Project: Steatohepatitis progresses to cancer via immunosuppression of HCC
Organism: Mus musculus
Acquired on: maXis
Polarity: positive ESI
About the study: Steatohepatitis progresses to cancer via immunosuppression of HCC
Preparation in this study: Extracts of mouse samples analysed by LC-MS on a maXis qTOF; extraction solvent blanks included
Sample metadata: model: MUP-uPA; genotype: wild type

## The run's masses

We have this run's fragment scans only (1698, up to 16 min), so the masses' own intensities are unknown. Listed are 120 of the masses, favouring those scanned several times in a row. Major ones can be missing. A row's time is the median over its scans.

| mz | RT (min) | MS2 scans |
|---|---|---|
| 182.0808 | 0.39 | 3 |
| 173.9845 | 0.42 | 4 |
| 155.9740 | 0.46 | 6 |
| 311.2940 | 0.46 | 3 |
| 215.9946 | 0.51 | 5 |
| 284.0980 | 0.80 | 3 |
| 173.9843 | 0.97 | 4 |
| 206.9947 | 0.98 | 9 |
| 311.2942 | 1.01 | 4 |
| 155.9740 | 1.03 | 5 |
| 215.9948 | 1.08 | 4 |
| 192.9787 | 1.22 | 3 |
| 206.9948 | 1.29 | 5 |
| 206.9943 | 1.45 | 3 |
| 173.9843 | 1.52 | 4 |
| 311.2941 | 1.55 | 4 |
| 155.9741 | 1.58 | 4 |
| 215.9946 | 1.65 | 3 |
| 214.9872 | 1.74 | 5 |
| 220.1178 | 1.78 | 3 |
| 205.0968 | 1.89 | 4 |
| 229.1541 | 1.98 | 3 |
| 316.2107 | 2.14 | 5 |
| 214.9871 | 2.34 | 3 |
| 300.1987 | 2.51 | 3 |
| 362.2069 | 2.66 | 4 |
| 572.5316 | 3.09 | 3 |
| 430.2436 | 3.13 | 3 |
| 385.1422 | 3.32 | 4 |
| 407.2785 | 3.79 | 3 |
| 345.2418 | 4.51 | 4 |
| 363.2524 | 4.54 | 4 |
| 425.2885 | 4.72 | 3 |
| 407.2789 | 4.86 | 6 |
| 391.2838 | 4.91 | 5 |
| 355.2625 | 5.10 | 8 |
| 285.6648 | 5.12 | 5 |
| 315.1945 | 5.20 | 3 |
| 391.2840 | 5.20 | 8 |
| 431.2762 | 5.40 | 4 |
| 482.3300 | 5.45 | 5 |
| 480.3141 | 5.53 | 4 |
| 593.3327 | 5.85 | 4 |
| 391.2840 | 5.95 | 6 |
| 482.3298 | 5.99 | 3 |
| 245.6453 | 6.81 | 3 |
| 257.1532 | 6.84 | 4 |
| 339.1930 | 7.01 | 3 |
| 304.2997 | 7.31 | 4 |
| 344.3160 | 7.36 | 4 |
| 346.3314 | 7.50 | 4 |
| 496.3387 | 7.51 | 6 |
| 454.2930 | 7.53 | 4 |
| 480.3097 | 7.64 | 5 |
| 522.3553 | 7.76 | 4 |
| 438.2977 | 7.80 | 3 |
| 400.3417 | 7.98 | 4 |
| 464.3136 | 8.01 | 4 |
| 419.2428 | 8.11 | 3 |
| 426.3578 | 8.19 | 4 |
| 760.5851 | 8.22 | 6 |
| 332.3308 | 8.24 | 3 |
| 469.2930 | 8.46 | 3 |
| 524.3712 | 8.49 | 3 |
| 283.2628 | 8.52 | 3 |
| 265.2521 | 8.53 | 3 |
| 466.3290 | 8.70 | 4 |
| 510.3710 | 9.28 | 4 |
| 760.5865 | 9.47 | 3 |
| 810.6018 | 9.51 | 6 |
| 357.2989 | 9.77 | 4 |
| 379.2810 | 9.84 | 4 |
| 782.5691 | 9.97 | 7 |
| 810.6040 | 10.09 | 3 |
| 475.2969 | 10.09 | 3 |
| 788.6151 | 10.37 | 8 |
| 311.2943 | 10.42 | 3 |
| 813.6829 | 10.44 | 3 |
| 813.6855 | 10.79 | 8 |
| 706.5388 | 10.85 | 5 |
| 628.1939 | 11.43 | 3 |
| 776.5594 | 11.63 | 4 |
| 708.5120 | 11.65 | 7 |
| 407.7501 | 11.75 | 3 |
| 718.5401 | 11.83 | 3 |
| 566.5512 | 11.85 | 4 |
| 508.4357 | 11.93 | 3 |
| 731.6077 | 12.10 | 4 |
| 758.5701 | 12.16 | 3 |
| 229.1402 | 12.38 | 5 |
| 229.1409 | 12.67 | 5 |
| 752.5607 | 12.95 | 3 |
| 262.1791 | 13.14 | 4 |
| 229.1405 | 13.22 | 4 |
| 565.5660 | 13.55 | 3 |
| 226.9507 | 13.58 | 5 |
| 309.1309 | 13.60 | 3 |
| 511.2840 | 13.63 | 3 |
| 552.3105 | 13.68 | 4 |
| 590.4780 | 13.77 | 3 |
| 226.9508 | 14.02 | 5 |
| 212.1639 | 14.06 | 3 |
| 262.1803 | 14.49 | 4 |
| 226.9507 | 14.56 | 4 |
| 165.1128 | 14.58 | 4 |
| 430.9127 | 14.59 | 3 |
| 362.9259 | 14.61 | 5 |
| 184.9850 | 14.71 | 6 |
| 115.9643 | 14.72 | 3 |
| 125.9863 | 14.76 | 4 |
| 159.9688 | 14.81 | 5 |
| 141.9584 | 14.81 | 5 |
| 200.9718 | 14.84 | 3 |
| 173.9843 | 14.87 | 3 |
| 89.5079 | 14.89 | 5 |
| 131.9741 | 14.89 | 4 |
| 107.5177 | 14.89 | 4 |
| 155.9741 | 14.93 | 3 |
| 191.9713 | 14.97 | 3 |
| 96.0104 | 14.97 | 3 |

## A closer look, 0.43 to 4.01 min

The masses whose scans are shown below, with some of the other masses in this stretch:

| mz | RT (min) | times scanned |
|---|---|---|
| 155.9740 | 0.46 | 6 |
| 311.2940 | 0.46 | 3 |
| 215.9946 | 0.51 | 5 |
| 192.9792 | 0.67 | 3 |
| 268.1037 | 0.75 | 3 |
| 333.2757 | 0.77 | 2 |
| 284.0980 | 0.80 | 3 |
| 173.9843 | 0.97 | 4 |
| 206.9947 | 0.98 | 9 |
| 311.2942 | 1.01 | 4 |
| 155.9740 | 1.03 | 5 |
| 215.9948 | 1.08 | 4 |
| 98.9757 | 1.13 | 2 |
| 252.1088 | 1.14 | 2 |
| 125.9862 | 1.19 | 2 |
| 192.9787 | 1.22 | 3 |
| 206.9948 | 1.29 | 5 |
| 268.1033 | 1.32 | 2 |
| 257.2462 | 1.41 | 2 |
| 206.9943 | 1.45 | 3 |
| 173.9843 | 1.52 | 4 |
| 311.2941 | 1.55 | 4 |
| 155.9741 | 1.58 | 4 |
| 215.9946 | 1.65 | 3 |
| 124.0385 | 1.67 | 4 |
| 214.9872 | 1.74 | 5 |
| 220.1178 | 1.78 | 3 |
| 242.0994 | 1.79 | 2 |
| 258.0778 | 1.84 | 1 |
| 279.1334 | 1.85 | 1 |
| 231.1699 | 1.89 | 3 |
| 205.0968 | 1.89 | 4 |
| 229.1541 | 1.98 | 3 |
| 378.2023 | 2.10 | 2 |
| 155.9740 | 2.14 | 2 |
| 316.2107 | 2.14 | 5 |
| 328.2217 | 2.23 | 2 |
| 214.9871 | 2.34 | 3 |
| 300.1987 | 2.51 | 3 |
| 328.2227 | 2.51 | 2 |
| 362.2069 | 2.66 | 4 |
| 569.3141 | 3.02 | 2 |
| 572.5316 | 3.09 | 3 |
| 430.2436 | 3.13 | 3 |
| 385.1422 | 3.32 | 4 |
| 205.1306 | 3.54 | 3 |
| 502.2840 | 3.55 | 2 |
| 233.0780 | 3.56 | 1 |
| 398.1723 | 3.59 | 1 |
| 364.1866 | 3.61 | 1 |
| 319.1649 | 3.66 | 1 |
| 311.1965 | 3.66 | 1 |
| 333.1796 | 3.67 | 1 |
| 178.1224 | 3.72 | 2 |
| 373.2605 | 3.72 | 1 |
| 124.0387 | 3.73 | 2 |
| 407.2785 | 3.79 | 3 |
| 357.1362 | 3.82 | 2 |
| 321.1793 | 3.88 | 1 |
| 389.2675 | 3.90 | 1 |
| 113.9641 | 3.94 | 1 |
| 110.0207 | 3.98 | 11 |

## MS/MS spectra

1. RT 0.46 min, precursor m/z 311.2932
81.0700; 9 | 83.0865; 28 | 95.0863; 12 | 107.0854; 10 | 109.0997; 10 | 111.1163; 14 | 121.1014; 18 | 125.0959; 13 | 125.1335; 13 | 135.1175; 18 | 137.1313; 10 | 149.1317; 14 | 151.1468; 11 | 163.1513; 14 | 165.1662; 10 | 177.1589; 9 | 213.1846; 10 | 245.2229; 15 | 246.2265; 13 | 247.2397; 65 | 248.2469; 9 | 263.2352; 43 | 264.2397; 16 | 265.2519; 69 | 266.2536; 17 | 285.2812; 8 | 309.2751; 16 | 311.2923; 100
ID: C20H39O2+; most likely C20H38O2 as [M+H]+. No structure assigned.
Fragment ions: 81.0700 = C6H9+; 83.0865 = C6H11+; 95.0863 = C7H11+; 107.0854 = C8H11+; 109.0997 = C8H13+; 111.1163 = C8H15+; 121.1014 = C9H13+; 125.0959 = C8H13O+; 125.1335 = C9H17+; 135.1175 = C10H15+; 137.1313 = C10H17+; 149.1317 = C11H17+; 151.1468 = C11H19+; 213.1846 = C13H25O2+; 247.2397 = C18H31+; 263.2352 = C18H31O+; 265.2519 = C18H33O+; 285.2812 = C18H37O2+; 311.2923 = precursor

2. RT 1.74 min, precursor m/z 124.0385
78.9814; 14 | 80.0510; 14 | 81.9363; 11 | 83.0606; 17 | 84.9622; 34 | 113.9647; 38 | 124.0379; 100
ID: The ion is C6H6NO2+. A better scan would help confirm this.

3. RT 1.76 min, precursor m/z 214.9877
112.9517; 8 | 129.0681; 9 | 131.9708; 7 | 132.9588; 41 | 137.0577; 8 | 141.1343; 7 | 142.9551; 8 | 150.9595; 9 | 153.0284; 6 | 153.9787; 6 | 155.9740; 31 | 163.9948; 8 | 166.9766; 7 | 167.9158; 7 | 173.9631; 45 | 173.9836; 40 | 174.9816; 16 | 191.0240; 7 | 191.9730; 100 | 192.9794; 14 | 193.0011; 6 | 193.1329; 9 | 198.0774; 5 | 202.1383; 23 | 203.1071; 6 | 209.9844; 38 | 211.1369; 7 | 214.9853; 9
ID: Reads as inorganic or metal-containing ion. A better scan would help confirm this.

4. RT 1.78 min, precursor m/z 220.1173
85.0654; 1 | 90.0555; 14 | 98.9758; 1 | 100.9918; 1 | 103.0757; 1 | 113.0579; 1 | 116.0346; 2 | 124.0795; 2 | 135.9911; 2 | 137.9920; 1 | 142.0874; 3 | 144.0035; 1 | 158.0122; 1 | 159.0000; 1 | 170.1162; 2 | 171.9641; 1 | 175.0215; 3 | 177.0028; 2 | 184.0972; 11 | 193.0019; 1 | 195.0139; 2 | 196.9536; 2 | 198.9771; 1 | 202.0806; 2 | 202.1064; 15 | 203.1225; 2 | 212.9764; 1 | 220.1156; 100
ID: [M+H]+ of C9H17NO5; best candidate, uncertain: pantothenic acid, CC(C)(CO)C(O)C(=O)NCCC(=O)O.
Fragment ions: 85.0654 = C5H9O+; 90.0555 = C3H8NO2+; 103.0757 = C5H11O2+; 113.0579 = C6H9O2+; 116.0346 = C4H6NO3+; 142.0874 = C7H12NO2+; 184.0972 = C9H14NO3+; 202.1064 = C9H16NO4+; 220.1156 = precursor
Chance of each structure for C9H17NO5 [M+H]+: pantothenic acid, CC(C)(CO)C(O)C(=O)NCCC(=O)O 58%; 3-[(2,4-dihydroxy-4-methylpentanoyl)amino]propanoic acid, CC(C)(O)CC(O)C(=O)NCCC(=O)O 4%; not listed 38%

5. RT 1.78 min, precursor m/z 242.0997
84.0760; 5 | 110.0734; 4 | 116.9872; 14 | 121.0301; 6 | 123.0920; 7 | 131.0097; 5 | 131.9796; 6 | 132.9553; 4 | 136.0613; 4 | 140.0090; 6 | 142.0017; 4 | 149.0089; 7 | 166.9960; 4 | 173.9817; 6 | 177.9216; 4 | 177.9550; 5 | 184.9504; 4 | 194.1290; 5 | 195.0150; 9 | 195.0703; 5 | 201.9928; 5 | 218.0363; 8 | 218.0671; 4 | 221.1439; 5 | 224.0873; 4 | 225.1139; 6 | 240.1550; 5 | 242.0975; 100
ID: Elutes with scan 4, and together they fit one molecule, C9H17NO5, as [M+H]+ there and [M+Na]+ here. From this scan alone: Mass differences fit H2O to 224.0873. Small ions: 123.0920 C7H11N2+. No formula scored well. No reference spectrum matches.

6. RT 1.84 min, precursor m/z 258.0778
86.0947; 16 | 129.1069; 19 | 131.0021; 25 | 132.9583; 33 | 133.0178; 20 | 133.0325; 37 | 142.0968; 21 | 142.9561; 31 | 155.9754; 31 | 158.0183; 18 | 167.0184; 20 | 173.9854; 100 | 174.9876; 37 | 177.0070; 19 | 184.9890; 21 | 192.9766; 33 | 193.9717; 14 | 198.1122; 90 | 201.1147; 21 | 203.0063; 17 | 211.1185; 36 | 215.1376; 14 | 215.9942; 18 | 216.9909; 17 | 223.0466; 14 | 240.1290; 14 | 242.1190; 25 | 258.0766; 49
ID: Best ion formula, uncertain: C9H17NNaO4S+. Another ion of the same compound would help confirm this. Much of the strong signal is not assigned to this ion.

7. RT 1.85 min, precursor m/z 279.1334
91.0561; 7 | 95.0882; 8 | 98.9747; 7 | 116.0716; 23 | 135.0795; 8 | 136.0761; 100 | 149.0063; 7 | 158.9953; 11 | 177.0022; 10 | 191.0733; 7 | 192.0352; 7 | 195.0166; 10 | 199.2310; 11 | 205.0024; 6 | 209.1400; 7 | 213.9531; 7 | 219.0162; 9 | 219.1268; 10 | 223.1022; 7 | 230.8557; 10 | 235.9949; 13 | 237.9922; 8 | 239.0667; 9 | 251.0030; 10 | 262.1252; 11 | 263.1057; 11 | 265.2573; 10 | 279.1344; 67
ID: C14H19N2O4+; most likely C14H18N2O4 as [M+H]+. No structure assigned. A better scan would help confirm this.
Fragment ions: 116.0716 = C5H10NO2+; 135.0795 = C9H11O+; 136.0761 = C8H10NO+; 279.1344 = precursor

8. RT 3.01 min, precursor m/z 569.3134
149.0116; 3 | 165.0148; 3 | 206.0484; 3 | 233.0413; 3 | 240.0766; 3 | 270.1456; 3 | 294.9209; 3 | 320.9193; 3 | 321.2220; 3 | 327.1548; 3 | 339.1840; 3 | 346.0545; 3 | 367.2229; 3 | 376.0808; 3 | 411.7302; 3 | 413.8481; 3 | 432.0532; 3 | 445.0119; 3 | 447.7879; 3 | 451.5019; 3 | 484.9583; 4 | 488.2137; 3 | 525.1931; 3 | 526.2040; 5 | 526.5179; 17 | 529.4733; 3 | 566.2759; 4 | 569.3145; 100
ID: Best ion formula, uncertain: C24H50NaO13+. Another ion of the same compound would help confirm this.

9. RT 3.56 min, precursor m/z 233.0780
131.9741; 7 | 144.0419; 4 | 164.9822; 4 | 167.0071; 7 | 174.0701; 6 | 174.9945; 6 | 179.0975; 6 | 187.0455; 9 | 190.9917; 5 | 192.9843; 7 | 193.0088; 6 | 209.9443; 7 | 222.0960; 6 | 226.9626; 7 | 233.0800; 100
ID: Best ion formula, uncertain: C11H14NaO4+. Another ion of the same compound would help confirm this.

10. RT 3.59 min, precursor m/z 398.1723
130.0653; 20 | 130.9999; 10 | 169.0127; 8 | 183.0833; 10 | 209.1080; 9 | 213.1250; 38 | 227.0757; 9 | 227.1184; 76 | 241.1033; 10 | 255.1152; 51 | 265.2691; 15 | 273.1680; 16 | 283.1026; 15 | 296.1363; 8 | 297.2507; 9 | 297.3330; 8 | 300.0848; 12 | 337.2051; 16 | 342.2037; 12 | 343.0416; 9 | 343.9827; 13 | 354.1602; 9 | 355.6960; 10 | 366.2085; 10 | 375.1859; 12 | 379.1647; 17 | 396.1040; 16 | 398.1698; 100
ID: Best ion formula, uncertain: C21H24N3O5+. A better scan would help confirm this.
Fragment ions: 130.0653 = C9H8N+; 169.0127 = C7H5O5+; 209.1080 = C14H13N2+; 227.1184 = C14H15N2O+; 241.1033 = C19H13+; 300.0848 = C16H14NO5+; 398.1698 = precursor

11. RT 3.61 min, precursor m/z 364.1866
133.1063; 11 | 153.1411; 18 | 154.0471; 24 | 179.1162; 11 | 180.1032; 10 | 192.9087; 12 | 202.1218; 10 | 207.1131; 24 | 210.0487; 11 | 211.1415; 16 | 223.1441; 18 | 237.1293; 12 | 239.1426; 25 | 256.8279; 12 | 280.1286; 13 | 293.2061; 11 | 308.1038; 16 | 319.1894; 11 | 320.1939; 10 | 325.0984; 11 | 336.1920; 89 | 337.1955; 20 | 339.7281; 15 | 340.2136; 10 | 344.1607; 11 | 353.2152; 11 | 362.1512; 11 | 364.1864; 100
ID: Best ion formula, uncertain: C18H26N3O5+. A better scan would help confirm this.
Fragment ions: 179.1162 = C10H15N2O+; 180.1032 = C10H14NO2+; 202.1218 = C13H16NO+; 207.1131 = C11H15N2O2+; 210.0487 = C8H8N3O4+; 223.1441 = C12H19N2O2+; 237.1293 = C17H17O+; 239.1426 = C17H19O+; 280.1286 = C13H18N3O4+; 320.1939 = C17H26N3O3+; 336.1920 = C17H26N3O4+; 364.1864 = precursor

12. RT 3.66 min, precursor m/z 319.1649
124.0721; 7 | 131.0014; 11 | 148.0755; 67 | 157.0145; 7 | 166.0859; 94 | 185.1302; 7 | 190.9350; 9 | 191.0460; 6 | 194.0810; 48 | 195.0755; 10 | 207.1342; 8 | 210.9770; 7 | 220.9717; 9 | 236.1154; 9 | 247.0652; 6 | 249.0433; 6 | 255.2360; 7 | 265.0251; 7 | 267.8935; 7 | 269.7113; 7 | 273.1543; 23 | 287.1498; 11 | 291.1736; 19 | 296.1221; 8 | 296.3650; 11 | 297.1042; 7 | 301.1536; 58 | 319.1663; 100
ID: C17H23N2O4+; most likely C17H22N2O4 as [M+H]+. No structure assigned.
Fragment ions: 148.0755 = C9H10NO+; 166.0859 = C9H12NO2+; 185.1302 = C9H17N2O2+; 191.0460 = C9H7N2O3+; 194.0810 = C10H12NO3+; 195.0755 = C9H11N2O3+; 301.1536 = C17H21N2O3+; 319.1663 = precursor
Chance of each structure for C17H22N2O4 [M+H]+: CCc1c(Cc2[nH]c(C(=O)O)c(C)c2CC)[nH]c(C(=O)O)c1C 10%; not listed 90%

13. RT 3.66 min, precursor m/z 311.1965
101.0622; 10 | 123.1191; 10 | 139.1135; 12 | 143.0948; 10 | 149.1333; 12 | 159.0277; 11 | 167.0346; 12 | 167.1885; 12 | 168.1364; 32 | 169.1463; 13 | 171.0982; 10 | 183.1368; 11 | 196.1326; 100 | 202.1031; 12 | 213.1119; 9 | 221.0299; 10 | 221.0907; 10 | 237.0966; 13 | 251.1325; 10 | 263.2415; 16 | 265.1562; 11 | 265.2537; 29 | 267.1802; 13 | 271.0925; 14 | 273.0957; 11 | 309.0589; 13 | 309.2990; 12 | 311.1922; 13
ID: C16H27N2O4+; most likely C16H26N2O4 as [M+H]+. No structure assigned. A better scan would help confirm this.
Fragment ions: 149.1333 = C11H17+; 167.0346 = C8H7O4+; 168.1364 = C10H18NO+; 183.1368 = C11H19O2+; 196.1326 = C11H18NO2+; 213.1119 = C11H17O4+; 265.1562 = C14H21N2O3+

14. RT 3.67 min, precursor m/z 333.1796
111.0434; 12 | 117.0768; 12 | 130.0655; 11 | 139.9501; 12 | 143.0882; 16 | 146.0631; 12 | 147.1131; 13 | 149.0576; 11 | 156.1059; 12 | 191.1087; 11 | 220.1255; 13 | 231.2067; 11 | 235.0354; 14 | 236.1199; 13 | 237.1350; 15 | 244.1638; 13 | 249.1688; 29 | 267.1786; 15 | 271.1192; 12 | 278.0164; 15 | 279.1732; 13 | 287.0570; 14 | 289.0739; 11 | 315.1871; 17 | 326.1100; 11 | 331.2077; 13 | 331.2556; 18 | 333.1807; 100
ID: Elutes with scan 13, and together they fit one molecule, C16H26N2O4, as [M+H]+ there and [M+Na]+ here. So this ion is probably C16H26N2NaO4+.

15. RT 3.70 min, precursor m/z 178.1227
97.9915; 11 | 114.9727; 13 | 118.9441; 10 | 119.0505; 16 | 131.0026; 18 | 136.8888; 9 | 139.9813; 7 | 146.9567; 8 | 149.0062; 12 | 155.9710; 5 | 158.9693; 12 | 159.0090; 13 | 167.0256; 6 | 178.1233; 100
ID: Best ion formula, uncertain: C11H16NO+. A better scan would help confirm this.

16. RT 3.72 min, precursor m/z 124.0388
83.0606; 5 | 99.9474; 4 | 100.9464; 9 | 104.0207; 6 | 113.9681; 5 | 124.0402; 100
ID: Best ion formula, uncertain: C6H6NO2+. A better scan would help confirm this.

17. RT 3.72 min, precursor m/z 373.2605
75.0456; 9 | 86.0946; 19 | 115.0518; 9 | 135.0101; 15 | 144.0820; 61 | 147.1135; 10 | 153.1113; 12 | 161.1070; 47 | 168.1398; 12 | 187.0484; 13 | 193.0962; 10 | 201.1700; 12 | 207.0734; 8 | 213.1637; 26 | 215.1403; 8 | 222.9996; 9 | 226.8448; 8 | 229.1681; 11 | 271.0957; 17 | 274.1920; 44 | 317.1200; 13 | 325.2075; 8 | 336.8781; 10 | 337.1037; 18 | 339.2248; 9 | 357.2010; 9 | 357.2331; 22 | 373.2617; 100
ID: Small ions: 168.1398 C10H18NO+, 75.0456 C3H7O2+. Formula candidates: C21H33N4O2+, score 0.45; C18H37N4O2S+, score 0.11. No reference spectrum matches.

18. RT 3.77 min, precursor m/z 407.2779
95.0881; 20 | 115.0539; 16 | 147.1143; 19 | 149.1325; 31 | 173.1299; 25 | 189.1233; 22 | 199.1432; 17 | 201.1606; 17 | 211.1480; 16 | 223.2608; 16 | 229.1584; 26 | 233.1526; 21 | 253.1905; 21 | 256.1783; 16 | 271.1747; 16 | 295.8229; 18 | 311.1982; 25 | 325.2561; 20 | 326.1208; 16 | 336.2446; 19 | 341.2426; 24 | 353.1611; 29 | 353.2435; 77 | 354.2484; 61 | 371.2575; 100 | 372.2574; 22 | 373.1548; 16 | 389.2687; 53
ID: The ion is C24H39O5+. Much of the strong signal is not assigned to this ion.

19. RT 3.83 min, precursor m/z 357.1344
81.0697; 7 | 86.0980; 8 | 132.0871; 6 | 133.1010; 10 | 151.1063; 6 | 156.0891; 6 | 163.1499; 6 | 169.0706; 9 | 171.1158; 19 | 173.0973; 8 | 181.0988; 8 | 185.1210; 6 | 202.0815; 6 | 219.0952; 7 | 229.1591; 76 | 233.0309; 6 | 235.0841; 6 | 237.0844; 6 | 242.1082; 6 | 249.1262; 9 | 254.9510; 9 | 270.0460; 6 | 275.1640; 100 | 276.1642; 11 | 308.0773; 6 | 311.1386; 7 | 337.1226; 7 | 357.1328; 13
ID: Small ions: 151.1063 C5H15N2O3+, 86.0980 C5H12N+. No formula scored well. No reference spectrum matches.

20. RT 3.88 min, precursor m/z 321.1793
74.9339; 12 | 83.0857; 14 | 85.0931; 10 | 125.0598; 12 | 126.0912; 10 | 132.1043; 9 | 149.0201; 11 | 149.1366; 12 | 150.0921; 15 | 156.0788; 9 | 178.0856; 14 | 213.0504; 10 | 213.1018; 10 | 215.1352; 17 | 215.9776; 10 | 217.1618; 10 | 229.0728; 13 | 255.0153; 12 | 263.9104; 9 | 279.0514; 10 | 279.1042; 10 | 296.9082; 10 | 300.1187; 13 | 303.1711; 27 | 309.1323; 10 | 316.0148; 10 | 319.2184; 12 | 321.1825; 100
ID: Best ion formula, uncertain: C17H25N2O4+. A better scan would help confirm this.

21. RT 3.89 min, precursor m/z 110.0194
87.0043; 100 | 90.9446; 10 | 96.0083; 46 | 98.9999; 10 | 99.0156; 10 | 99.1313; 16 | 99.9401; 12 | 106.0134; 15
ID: Reads as inorganic or metal-containing ion. A better scan would help confirm this.

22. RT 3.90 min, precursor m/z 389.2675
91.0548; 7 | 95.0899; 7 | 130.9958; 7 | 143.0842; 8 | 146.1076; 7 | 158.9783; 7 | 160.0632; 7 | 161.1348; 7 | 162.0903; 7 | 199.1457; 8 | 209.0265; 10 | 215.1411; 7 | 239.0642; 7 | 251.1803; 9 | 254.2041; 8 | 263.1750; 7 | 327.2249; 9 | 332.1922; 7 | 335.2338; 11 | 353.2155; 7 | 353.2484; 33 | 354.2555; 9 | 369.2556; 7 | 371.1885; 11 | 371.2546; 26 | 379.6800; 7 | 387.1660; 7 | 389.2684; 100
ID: Best ion formula, uncertain: C24H37O4+.

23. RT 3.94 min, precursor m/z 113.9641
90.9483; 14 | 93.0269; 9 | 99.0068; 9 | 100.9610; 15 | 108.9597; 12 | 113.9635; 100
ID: Probably not a sample metabolite as such: iron adduct ion, FeC2H4NO+. A better scan would help confirm this.

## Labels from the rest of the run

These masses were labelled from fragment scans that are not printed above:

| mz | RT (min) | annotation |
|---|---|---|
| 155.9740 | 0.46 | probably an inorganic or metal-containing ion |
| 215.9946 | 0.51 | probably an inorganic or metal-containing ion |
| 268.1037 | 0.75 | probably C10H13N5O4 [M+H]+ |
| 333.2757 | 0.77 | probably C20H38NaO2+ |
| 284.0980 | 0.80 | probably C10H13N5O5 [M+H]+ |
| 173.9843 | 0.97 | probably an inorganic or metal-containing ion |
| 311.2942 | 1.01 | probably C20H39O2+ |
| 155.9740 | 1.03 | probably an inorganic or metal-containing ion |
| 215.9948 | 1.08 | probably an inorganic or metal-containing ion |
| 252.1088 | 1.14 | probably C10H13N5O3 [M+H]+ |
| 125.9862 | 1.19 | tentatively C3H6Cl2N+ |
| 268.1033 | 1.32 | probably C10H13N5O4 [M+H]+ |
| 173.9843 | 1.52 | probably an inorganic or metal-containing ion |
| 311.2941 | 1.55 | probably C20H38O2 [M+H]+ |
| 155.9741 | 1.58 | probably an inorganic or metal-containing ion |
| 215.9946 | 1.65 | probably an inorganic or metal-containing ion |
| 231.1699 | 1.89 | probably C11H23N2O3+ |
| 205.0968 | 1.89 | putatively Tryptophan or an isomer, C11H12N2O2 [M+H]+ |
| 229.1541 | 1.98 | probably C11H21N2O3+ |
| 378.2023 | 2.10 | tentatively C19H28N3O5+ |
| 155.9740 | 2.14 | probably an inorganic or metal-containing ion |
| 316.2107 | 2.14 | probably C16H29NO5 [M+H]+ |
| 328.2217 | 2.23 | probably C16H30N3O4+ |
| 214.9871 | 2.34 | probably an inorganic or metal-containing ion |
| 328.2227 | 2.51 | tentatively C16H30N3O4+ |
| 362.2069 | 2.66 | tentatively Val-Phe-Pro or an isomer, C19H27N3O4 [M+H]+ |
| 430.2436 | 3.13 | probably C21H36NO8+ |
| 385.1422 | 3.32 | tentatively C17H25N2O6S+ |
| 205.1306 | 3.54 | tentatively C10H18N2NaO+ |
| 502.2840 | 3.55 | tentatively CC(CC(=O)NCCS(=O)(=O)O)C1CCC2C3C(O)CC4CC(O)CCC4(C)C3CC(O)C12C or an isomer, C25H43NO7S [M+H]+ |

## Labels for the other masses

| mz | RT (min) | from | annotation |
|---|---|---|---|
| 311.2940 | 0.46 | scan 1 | probably C20H38O2 [M+H]+ |
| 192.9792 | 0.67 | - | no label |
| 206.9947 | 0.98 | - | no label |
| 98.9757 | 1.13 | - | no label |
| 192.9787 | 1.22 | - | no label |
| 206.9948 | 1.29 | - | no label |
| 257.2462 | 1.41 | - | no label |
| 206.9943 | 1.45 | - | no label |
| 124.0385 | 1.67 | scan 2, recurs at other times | probably C6H6NO2+ (perhaps background, or a peak's tail) |
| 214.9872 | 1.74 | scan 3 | probably an inorganic or metal-containing ion |
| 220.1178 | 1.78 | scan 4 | tentatively pantothenic acid, C9H17NO5 [M+H]+ |
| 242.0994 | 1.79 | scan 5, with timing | probably [M+Na]+ of the molecule that gives 220.1178 (tentatively pantothenic acid) |
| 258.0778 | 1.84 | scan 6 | tentatively C9H17NNaO4S+ (the spectrum may be mixed) |
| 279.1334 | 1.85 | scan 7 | probably C14H18N2O4 [M+H]+ |
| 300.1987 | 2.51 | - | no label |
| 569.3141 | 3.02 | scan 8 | tentatively C24H50NaO13+ |
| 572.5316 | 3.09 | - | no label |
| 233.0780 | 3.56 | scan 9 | tentatively C11H14NaO4+ |
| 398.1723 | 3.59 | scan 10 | tentatively C21H24N3O5+ |
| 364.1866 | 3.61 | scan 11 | tentatively C18H26N3O5+ |
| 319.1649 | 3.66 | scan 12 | probably C17H22N2O4 [M+H]+ |
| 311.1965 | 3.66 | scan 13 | probably C16H26N2O4 [M+H]+ |
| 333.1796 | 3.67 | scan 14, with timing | probably [M+Na]+ of the molecule that gives 311.1965 (C16H26N2O4) |
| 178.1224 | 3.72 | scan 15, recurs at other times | tentatively C11H16NO+ (perhaps background, or a peak's tail) |
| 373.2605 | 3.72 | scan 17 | no label |
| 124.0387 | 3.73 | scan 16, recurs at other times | tentatively C6H6NO2+ (perhaps background, or a peak's tail) |
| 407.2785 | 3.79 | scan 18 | probably C24H39O5+ (the spectrum may be mixed) |
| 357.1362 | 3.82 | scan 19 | no label |
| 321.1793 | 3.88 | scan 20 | tentatively C17H25N2O4+ |
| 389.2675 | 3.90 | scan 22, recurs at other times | tentatively C24H37O4+ (perhaps background, or a peak's tail) |
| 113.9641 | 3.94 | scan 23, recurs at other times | probably an iron adduct ion (perhaps background, or a peak's tail) |
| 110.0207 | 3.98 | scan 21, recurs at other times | probably an inorganic or metal-containing ion (perhaps background, or a peak's tail) |

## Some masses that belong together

- At 1.78 min, 2 masses probably come from one molecule, tentatively pantothenic acid (C9H17NO5): 220.1178 [M+H]+ and 242.0994 [M+Na]+.
- At 3.66 min, 2 masses probably come from one molecule, C16H26N2O4: 311.1965 [M+H]+ and 333.1796 [M+Na]+.